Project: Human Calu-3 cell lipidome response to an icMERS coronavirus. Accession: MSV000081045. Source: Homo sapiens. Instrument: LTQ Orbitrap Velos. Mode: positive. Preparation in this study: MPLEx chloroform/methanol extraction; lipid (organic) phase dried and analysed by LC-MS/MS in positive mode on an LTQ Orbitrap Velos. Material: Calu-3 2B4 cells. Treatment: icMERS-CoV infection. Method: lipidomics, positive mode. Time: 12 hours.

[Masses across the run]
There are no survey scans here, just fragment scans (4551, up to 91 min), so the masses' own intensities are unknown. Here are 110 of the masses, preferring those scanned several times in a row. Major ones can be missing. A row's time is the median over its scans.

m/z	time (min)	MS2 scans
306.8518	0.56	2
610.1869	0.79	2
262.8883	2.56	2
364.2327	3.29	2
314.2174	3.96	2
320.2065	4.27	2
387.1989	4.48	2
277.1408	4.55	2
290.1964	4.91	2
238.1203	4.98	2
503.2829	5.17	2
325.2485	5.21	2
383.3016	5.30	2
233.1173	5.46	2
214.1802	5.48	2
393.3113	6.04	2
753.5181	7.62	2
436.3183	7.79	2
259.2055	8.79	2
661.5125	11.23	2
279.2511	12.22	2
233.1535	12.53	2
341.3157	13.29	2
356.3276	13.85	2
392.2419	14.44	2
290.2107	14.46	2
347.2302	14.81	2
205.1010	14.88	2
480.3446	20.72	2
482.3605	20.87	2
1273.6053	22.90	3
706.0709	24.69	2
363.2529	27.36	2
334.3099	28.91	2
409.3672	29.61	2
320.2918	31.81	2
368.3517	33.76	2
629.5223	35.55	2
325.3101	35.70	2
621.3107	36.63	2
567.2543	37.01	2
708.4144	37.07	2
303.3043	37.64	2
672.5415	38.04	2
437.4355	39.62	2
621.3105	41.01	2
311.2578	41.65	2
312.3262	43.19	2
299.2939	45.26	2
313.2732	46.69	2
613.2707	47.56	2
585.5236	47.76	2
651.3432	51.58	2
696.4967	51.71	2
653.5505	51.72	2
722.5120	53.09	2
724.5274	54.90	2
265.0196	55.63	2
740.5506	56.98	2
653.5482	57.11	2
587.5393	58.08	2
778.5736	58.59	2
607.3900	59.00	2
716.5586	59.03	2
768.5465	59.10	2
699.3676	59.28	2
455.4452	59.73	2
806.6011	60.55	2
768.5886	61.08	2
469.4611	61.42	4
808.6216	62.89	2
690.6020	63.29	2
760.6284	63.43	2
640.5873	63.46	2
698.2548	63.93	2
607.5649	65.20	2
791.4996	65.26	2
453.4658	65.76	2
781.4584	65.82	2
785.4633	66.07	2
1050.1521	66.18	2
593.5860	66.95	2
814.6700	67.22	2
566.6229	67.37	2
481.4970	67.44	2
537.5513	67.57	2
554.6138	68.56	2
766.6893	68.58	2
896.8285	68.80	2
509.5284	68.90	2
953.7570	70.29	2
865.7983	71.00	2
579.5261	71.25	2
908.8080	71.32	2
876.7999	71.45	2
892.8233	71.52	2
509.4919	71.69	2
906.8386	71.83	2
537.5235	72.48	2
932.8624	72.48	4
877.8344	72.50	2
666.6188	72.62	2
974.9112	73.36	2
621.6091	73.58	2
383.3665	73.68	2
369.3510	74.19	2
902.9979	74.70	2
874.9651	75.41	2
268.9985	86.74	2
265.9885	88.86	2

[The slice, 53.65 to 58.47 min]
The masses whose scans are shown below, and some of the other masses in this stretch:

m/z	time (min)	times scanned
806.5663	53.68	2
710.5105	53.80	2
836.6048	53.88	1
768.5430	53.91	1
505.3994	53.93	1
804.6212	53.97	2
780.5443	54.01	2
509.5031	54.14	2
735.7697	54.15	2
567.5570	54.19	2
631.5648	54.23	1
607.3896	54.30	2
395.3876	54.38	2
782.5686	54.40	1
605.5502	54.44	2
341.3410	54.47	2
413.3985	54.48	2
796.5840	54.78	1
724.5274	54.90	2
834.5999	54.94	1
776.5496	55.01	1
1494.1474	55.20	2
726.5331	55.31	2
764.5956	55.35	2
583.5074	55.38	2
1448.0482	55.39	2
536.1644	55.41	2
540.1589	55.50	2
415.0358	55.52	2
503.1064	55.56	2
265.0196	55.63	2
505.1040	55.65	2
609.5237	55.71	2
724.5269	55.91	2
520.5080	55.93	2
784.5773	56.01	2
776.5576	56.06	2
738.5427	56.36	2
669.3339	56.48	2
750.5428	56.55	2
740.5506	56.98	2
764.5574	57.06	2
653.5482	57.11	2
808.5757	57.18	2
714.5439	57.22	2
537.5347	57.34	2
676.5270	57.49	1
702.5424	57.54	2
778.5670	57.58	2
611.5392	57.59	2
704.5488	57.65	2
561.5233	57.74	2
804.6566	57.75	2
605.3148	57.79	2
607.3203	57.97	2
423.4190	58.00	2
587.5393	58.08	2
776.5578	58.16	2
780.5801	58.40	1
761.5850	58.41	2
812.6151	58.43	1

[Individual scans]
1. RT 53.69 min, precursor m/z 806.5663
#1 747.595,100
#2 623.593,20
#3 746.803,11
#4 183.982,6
Tentative composition C46H81NO8P+. A better scan would help confirm this.

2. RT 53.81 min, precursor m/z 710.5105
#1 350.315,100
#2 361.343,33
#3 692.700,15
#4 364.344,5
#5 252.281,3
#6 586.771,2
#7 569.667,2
The ion is C40H73NO7P+. A better scan would help confirm this.

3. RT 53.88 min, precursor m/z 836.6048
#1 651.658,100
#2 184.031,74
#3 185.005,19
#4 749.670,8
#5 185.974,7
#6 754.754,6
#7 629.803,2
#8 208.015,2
Tentative composition C48H85NO8P+. What was isolated is the M+2 isotope of that ion.

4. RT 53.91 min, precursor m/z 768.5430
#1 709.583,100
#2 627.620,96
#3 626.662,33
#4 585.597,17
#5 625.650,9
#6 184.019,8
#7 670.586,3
The ion is C43H77NO8P+. What was isolated is the M+2 isotope of that ion.

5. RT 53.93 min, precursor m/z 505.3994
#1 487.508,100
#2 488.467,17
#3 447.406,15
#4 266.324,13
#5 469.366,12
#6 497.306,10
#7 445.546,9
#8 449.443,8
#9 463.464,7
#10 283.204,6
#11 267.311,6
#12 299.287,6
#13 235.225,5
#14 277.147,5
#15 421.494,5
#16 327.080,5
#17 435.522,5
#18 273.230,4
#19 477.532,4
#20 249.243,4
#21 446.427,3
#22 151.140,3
Tentative composition C30H53N2O4+. A better scan would help confirm this.

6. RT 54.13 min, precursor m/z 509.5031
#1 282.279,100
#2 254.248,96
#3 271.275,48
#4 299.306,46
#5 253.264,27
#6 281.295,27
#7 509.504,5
[M+H]+ of C32H64N2O2; probably N-[2-(tetradecanoylamino)ethyl]hexadecanamide, CCCCCCCCCCCCCCCC(=O)NCCNC(=O)CCCCCCCCCCCCC or a near isomer. Class: Fatty Acyls.
Peaks: 253.264 C16H33N2+ | 254.248 C16H32NO+ | 271.275 C16H35N2O+ | 281.295 C18H37N2+ | 282.279 C18H36NO+ | 299.306 C18H39N2O+ | 509.504 precursor

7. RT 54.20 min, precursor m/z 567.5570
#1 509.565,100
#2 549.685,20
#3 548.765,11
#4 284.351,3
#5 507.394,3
Likely inorganic or metal-containing ion.

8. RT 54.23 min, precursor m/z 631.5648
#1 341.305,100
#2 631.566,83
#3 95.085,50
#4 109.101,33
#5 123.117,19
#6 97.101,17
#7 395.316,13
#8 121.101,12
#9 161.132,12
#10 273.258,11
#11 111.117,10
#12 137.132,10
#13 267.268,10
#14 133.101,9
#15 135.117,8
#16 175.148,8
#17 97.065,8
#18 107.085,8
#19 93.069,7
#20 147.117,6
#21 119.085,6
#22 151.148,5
Ion C41H75O4+, likely [M+H-H2O]+ of C41H76O5; structure open. Class: Glycerolipids.
Peaks: 93.069 C7H9+ | 95.085 C7H11+ | 97.065 C6H9O+ | 97.101 C7H13+ | 107.085 C8H11+ | 109.101 C8H13+ | 111.117 C8H15+ | 119.085 C9H11+ | 121.101 C9H13+ | 123.117 C9H15+ | 133.101 C10H13+ | 135.117 C10H15+ | 137.132 C10H17+ | 147.117 C11H15+ | 151.148 C11H19+ | 161.132 C12H17+ | 175.148 C13H19+ | 267.268 C18H35O+ | 273.258 C20H33+ | 341.305 C21H41O3+ | 395.316 C24H43O4+ | 631.566 precursor

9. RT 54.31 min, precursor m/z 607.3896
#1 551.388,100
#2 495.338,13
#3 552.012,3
Tentative composition C38H56O4P+. A better scan would help confirm this. Some main peaks are unassigned, so the spectrum may be mixed.

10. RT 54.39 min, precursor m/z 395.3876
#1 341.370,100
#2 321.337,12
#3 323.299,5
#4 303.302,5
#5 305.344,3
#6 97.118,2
Tentative composition C26H51O2+. A better scan would help confirm this. Some main peaks are unassigned, so the spectrum may be mixed.

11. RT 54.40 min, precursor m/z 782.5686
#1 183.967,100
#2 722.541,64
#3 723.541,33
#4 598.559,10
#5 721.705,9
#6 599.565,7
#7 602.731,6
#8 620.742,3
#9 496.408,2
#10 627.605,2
Tentative composition C44H81NO8P+. A better scan would help confirm this. Some main peaks are unassigned, so the spectrum may be mixed.

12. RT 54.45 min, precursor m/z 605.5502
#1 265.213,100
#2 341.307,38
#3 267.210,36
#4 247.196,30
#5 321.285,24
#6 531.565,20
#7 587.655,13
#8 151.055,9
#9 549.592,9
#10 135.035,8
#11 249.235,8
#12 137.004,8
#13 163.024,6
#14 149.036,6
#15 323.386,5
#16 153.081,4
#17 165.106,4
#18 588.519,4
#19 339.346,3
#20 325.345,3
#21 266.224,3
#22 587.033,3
The ion is C39H73O4+. A better scan would help confirm this.

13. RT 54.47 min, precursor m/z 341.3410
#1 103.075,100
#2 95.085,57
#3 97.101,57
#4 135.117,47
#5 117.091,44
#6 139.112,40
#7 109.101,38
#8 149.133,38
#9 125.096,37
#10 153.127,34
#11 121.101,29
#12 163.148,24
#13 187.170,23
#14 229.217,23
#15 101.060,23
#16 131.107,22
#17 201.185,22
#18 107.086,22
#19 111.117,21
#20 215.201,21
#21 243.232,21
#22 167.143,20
Level 3: C22H44O2 | [M+H]+ | behenic-acid or isomer | CCCCCCCCCCCCCCCCCCCCCC(=O)O Shorthand FA 22:0. Chain isomers are possible.
Peaks: 95.085 C7H11+ | 97.101 C7H13+ | 101.060 C5H9O2+ | 103.075 C5H11O2+ | 107.086 C8H11+ | 109.101 C8H13+ | 111.117 C8H15+ | 117.091 C6H13O2+ | 121.101 C9H13+ | 125.096 C8H13O+ | 131.107 C7H15O2+ | 135.117 C10H15+ | 139.112 C9H15O+ | 149.133 C11H17+ | 153.127 C10H17O+ | 163.148 C12H19+ | 167.143 C11H19O+ | 187.170 C11H23O2+ | 201.185 C12H25O2+ | 215.201 C13H27O2+ | 229.217 C14H29O2+

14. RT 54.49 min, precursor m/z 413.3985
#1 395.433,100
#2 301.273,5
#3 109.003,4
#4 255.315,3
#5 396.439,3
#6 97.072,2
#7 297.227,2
Tentative composition C26H53O3+. A better scan would help confirm this. Some main peaks are unassigned, so the spectrum may be mixed.

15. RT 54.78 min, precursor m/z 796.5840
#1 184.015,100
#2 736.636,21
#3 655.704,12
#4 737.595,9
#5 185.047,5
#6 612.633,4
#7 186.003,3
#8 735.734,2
Tentative composition C45H83NO8P+. Class: Glycerophospholipids. A better scan would help confirm this.

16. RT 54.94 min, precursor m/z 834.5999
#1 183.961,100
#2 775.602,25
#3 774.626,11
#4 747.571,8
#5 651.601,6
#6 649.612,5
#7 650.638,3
Tentative composition C48H85NO8P+. A better scan would help confirm this. Some main peaks are unassigned, so the spectrum may be mixed.

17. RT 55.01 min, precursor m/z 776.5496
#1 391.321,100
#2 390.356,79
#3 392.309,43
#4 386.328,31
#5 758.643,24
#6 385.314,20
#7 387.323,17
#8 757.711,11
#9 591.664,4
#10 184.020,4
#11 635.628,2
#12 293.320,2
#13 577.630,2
Tentative composition C45H77NO7P+. What was isolated is the M+2 isotope of that ion.

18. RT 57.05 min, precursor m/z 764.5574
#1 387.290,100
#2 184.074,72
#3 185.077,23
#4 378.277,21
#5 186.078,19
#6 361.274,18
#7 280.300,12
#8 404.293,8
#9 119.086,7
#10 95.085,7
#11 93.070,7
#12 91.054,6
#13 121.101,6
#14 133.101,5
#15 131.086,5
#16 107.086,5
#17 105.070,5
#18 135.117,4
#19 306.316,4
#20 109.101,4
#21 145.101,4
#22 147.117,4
Level 3: PC O-36:6 | C44H78NO7P | [M+H]+.
Peaks: 91.054 C7H7+ | 93.070 C7H9+ | 95.085 C7H11+ | 105.070 C8H9+ | 107.086 C8H11+ | 119.086 C9H11+ | 121.101 C9H13+ | 131.086 C10H11+ | 133.101 C10H13+ | 135.117 C10H15+ | 184.074 C5H15NO4P+ | 280.300 C19H38N+ | 361.274 C23H37O3+ | 378.277 C19H41NO4P+ | 387.290 C25H39O3+ | 404.293 C21H43NO4P+

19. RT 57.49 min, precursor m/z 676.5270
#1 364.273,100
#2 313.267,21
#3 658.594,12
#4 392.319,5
The ion is C37H75NO7P+. Class: Glycerophospholipids.

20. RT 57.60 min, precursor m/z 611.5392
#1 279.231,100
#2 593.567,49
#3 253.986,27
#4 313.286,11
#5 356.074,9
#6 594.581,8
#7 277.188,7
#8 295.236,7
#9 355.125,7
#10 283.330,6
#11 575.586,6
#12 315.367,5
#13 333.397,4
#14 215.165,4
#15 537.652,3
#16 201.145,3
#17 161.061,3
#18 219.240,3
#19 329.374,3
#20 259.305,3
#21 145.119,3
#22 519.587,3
Tentative composition C41H71O3+.
Peaks: 279.231 C18H31O2+

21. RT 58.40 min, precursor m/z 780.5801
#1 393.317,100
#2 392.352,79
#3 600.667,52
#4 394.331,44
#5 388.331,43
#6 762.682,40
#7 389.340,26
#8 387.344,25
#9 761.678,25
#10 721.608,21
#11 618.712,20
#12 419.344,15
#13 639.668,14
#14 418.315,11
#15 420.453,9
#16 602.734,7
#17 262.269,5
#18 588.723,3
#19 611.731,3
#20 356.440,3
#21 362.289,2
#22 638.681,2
Tentative composition C45H81NO7P+. What was isolated is the M+2 isotope of that ion.

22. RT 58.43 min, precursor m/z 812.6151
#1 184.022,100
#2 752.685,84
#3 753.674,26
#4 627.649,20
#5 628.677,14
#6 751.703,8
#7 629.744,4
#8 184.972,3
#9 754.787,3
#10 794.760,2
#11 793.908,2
The ion is C46H87NO8P+. A better scan would help confirm this.

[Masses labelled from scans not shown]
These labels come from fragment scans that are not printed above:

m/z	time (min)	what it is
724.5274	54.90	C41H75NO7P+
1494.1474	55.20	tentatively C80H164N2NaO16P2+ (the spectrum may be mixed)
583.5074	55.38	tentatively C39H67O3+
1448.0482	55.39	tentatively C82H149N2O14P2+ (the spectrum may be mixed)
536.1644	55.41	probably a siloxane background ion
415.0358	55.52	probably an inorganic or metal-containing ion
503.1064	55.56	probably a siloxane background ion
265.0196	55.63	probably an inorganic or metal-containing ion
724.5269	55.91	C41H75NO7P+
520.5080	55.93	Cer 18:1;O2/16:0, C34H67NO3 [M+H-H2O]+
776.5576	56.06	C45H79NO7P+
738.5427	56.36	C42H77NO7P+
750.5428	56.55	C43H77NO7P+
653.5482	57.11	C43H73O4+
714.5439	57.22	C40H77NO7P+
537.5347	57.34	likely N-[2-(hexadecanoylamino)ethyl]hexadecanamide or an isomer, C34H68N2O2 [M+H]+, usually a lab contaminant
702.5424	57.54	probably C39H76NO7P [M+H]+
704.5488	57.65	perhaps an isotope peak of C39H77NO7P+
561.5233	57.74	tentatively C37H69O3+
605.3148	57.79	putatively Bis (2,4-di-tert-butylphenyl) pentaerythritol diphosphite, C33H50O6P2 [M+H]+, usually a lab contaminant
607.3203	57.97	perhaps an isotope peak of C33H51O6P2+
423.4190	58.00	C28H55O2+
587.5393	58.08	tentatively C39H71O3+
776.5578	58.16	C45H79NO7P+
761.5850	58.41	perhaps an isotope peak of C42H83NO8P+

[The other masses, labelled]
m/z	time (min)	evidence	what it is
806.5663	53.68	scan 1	tentatively C46H81NO8P+
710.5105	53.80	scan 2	probably C40H73NO7P+
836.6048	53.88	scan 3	perhaps an isotope peak of C48H85NO8P+
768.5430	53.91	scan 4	perhaps an isotope peak of C43H77NO8P+
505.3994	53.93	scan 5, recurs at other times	tentatively C30H53N2O4+ (perhaps background, or a peak's tail)
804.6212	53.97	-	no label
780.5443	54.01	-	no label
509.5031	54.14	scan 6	likely N-[2-(tetradecanoylamino)ethyl]hexadecanamide or an isomer, C32H64N2O2 [M+H]+, usually a lab contaminant
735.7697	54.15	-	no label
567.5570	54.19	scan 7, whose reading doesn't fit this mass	no label
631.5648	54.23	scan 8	probably C41H76O5 [M+H-H2O]+
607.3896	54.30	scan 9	tentatively C38H56O4P+ (the spectrum may be mixed)
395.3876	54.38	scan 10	tentatively C26H51O2+ (the spectrum may be mixed)
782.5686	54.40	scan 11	tentatively C44H81NO8P+ (the spectrum may be mixed)
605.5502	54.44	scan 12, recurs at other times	probably C39H73O4+ (perhaps background, or a peak's tail)
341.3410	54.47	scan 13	tentatively behenic-acid or an isomer, C22H44O2 [M+H]+
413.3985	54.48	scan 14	tentatively C26H53O3+ (the spectrum may be mixed)
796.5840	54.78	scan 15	tentatively C45H83NO8P+
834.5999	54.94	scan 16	tentatively C48H85NO8P+ (the spectrum may be mixed)
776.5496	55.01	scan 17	perhaps an isotope peak of C45H77NO7P+
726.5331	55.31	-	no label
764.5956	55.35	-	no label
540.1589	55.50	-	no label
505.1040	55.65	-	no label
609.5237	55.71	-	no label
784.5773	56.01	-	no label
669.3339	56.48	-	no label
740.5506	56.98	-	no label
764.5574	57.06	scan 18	PC O-36:6, C44H78NO7P [M+H]+
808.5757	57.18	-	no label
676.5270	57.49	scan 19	C37H75NO7P+
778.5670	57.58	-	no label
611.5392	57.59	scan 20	tentatively C41H71O3+
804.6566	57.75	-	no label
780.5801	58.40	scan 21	perhaps an isotope peak of C45H81NO7P+
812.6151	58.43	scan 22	probably C46H87NO8P+